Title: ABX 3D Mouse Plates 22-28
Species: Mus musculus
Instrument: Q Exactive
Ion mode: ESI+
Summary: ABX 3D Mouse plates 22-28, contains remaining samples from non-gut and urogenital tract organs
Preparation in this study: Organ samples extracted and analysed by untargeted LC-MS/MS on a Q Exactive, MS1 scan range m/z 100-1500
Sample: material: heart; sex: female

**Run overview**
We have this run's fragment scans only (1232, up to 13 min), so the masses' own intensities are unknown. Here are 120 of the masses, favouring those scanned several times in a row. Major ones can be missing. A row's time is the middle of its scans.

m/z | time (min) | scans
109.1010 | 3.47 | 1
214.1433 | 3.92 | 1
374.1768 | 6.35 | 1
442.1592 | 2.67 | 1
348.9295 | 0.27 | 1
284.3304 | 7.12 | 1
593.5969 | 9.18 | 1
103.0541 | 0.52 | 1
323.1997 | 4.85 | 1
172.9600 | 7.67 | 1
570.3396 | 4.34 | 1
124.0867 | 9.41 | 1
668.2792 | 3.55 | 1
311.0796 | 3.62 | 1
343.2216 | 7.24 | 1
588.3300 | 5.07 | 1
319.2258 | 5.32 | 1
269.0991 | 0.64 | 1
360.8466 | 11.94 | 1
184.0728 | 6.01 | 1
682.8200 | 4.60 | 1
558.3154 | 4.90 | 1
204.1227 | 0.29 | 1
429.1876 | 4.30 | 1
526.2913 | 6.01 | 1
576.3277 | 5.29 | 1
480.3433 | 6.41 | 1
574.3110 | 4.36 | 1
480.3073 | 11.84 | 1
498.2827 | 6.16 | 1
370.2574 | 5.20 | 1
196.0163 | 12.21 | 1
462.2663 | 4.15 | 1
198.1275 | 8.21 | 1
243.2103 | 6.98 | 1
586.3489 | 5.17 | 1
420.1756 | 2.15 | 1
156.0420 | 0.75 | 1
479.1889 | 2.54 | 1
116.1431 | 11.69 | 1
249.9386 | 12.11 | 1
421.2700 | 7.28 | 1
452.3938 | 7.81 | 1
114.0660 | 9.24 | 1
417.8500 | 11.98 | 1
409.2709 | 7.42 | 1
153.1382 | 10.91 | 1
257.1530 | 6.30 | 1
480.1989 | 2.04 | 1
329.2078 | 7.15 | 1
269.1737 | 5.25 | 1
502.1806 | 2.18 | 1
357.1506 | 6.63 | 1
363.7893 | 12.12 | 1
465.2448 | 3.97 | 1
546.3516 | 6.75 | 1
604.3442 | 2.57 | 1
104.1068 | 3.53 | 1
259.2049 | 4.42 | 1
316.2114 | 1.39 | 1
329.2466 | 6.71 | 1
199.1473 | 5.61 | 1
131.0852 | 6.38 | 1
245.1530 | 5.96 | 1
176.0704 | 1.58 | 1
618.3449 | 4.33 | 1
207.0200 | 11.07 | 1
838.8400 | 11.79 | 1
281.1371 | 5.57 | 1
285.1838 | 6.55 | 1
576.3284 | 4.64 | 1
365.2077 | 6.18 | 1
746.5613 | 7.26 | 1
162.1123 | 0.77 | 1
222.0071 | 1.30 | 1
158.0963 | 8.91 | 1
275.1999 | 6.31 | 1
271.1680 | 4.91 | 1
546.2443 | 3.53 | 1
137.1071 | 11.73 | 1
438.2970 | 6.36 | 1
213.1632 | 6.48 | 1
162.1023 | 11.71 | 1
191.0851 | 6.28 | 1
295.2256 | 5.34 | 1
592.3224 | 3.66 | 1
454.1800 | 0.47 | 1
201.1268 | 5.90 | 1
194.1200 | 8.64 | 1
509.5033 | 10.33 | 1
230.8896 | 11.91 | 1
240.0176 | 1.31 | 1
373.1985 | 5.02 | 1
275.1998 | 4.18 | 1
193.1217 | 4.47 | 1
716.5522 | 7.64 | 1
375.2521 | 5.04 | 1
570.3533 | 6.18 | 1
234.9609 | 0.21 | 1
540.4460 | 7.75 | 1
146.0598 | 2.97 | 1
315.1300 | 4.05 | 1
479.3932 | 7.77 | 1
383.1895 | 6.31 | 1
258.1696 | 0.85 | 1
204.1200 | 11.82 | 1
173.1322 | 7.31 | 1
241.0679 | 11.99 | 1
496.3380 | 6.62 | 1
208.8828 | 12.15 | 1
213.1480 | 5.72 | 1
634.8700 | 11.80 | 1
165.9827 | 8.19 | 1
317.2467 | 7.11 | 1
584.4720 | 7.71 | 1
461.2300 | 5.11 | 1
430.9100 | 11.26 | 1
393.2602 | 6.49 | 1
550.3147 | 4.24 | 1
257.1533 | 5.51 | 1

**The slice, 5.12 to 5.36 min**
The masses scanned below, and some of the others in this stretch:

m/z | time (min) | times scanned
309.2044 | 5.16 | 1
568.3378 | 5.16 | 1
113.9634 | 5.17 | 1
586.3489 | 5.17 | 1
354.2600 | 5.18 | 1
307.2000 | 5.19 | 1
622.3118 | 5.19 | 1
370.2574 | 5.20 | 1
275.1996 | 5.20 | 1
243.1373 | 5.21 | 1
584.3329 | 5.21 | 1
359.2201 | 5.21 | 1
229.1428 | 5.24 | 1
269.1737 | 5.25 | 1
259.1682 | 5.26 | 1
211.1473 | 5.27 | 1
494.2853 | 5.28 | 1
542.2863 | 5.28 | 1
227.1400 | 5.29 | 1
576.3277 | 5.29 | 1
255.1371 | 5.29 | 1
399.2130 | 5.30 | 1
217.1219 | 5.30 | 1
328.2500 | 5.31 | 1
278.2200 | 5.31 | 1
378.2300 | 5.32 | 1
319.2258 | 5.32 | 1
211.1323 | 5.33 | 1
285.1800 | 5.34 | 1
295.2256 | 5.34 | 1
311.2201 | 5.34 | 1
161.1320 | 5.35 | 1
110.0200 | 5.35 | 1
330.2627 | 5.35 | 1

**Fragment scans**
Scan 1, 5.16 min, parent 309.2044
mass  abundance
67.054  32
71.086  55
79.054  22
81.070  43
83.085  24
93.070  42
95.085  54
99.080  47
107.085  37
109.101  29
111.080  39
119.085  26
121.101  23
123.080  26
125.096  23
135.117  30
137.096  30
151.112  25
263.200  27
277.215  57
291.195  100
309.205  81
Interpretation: Peaks explained: 291.195 C18H27O3+, 95.085 C7H11+, 71.086 C5H11+. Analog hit: FA 18:3;O | [M+H]+ | delta +13.9793 | +O -H2. So [M+H]+ of C18H28O4. The formula is firmer than the structure.

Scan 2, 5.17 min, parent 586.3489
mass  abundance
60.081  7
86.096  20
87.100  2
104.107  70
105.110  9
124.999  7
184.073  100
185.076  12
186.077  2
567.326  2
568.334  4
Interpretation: Assigned ions: 184.073 C5H15NO4P+, 124.999 C2H6O4P+, 104.107 C5H14NO+, 86.096 C5H12N+, 60.081 C3H10N+. [M+H]+ of PC 22:4, C30H52NO8P.

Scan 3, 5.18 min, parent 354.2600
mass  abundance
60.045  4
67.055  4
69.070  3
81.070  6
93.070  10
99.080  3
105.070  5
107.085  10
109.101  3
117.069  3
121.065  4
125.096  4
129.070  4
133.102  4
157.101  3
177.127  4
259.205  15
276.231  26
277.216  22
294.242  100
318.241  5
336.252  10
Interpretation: Fragments: 294.242 C18H32NO2+, 277.216 C18H29O2+, 276.231 C18H30NO+. Tentative composition C20H36NO4+.

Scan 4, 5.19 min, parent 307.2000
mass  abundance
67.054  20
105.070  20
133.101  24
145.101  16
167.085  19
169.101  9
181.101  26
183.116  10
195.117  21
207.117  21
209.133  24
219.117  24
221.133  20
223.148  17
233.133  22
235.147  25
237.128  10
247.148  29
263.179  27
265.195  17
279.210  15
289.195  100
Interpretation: Small ions: 145.101 C11H13+, 133.101 C10H13+, 105.070 C8H9+, 67.054 C5H7+.

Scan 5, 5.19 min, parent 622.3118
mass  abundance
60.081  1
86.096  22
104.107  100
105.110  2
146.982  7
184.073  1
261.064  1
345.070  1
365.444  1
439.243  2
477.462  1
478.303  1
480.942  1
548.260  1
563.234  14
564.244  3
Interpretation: Assigned product ions: 146.982 C2H5NaO4P+, 104.107 C5H14NO+, 86.096 C5H12N+. A weak lead: PC 22:5;O, C30H50NO9P, [M+Na]+.

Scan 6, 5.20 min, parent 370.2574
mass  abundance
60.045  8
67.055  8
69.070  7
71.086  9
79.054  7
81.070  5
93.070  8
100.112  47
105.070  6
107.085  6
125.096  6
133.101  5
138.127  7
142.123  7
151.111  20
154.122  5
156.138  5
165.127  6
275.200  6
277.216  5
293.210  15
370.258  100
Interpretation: Assigned product ions: 293.210 C18H29O3+, 151.111 C10H15O+, 100.112 C6H14N+. The ion is C20H36NO5+.

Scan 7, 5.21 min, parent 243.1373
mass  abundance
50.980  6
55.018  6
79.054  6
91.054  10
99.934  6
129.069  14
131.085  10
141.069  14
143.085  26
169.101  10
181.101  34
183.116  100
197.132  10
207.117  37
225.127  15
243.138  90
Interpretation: Fragment formulas: 207.117 C16H15+, 183.116 C14H15+. The ion is C16H19O2+.

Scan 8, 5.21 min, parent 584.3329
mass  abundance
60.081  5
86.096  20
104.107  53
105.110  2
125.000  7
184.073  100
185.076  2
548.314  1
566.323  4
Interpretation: Assigned product ions: 184.073 C5H15NO4P+, 104.107 C5H14NO+, 86.096 C5H12N+. A weak lead: LPC 22:6;O, C30H50NO8P, [M+H]+.

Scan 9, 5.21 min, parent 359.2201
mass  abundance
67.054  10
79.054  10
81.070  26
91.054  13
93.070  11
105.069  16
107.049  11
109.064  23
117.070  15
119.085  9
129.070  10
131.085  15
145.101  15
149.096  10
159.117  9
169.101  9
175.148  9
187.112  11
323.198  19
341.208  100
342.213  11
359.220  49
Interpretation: Neutral losses: 2 H2O to 323.198. Peaks explained: 109.064 C7H9O+, 105.069 C8H9+, 81.070 C6H9+. The ion is C22H31O4+.

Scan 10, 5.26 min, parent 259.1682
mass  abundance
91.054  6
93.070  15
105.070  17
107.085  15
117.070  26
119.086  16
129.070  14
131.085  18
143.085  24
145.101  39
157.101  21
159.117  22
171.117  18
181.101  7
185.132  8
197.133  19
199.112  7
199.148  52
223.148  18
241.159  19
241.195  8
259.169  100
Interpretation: Fragment formulas: 199.148 C15H19+, 145.101 C11H13+. The ion is C17H23O2+.

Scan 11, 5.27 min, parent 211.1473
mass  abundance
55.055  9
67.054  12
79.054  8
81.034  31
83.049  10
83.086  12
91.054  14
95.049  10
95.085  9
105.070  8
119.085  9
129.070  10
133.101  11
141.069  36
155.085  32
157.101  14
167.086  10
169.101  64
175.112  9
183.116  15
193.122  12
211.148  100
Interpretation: Assigned ions: 169.101 C13H13+, 155.085 C12H11+, 141.069 C11H9+. The ion is C16H19+.

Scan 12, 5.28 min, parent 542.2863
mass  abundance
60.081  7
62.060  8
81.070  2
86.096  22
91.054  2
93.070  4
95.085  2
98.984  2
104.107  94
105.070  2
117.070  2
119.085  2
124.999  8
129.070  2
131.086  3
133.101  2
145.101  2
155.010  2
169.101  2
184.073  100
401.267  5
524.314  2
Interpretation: Small ions: 104.107 C5H14NO+, 86.096 C5H12N+, 62.060 C2H8NO+, 60.081 C3H10N+. Possible markers: 104.107 (choline). Ranked ion formulas (unconfirmed): C27H45NO8P+, score 0.46.

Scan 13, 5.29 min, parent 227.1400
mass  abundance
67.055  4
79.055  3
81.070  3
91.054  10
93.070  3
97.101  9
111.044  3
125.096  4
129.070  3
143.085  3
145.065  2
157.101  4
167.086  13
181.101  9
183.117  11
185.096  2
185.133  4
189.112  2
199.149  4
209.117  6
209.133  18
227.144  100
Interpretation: Small ions: 157.101 C12H13+, 125.096 C8H13O+, 97.101 C7H13+, 91.054 C7H7+, 67.055 C5H7+. Possible markers: 91.054 (benzyl or tropylium).

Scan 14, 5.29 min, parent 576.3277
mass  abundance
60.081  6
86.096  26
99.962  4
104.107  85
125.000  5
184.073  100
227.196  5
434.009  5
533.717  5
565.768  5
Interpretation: Fragment formulas: 184.073 C5H15NO4P+, 104.107 C5H14NO+, 86.096 C5H12N+. C28H51NO9P+; most likely C28H50NO9P as [M+H]+. No structure assigned. Likely class: Glycerophospholipids.

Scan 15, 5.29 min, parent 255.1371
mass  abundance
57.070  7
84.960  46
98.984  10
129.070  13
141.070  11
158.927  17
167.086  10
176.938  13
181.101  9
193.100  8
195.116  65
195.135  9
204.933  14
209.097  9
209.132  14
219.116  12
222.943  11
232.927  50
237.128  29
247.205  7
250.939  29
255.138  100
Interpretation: Neutral losses: H2O to 237.128, 2 H2O to 219.116, CH2O2 to 209.132, C2H4O2 to 195.116. Fragment formulas: 237.128 C17H17O+, 209.132 C16H17+, 195.116 C15H15+, 129.070 C10H9+. The ion is C17H19O2+.

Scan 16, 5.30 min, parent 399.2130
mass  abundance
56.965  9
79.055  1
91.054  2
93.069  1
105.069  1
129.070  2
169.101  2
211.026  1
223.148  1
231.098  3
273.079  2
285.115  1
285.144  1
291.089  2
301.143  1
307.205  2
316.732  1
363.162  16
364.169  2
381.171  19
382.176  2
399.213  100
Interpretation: Tentative composition C22H32NaO5+. This scan alone may not settle the call.

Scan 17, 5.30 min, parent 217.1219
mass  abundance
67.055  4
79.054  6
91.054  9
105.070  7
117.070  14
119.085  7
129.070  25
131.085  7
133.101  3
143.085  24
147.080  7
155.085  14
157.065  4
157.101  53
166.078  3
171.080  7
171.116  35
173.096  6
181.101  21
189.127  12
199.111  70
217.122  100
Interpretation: Assigned ions: 199.111 C14H15O+, 171.116 C13H15+, 157.101 C12H13+. The ion is C14H17O2+.

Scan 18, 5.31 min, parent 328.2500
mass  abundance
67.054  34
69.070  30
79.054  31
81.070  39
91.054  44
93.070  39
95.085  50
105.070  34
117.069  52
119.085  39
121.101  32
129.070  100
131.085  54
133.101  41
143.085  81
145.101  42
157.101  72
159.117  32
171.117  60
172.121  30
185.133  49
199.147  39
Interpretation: Small ions: 117.069 C9H9+, 95.085 C7H11+, 93.070 C7H9+, 91.054 C7H7+, 81.070 C6H9+. Possible markers: 91.054 (benzyl or tropylium).

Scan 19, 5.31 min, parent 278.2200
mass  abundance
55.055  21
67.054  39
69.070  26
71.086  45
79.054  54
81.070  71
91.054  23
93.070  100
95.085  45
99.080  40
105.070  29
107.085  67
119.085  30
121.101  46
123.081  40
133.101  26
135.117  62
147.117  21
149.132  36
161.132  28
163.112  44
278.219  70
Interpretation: Small ions: 99.080 C6H11O+, 95.085 C7H11+, 81.070 C6H9+, 71.086 C5H11+, 67.054 C5H7+.

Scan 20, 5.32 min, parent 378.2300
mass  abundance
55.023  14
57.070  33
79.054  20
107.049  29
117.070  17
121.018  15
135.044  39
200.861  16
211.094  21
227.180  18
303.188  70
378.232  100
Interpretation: Small ions: 117.070 C9H9+, 107.049 C7H7O+, 79.054 C6H7+, 57.070 C4H9+.

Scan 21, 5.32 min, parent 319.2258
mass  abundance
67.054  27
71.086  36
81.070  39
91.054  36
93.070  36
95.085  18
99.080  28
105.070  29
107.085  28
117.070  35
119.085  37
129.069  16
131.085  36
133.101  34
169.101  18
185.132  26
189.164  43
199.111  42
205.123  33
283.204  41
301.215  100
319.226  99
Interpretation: Assigned product ions: 301.215 C20H29O2+, 283.204 C20H27O+, 189.164 C14H21+. The ion is C20H31O3+.

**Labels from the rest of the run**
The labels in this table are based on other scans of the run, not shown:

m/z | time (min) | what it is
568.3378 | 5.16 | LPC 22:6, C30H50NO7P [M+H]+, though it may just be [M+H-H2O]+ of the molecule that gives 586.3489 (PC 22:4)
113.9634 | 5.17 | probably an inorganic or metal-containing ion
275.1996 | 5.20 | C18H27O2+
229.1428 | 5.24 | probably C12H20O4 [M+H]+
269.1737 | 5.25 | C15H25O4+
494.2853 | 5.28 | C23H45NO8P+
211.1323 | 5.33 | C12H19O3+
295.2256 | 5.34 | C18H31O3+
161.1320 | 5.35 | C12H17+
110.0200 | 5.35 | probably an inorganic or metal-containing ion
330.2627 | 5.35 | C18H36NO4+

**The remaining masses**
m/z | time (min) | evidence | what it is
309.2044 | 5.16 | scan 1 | probably C18H28O4 [M+H]+
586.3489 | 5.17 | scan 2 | PC 22:4, C30H52NO8P [M+H]+
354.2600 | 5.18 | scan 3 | tentatively C20H36NO4+
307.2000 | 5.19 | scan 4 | unknown
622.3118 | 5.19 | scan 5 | tentatively PC 22:5;O, C30H50NO9P [M+Na]+
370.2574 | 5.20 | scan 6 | C20H36NO5+
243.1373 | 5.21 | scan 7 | C16H19O2+
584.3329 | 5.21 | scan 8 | tentatively LPC 22:6;O, C30H50NO8P [M+H]+
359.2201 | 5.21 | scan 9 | C22H31O4+
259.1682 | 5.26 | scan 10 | C17H23O2+
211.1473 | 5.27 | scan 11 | C16H19+
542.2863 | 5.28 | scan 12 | unknown
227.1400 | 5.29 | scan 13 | unknown
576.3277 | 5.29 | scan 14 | probably C28H50NO9P [M+H]+
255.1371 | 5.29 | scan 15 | probably C17H19O2+
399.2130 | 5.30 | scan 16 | tentatively C22H32NaO5+
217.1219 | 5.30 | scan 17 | C14H17O2+
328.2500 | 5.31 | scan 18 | unknown
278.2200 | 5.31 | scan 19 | unknown
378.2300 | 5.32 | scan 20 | unknown
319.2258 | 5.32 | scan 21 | C20H31O3+
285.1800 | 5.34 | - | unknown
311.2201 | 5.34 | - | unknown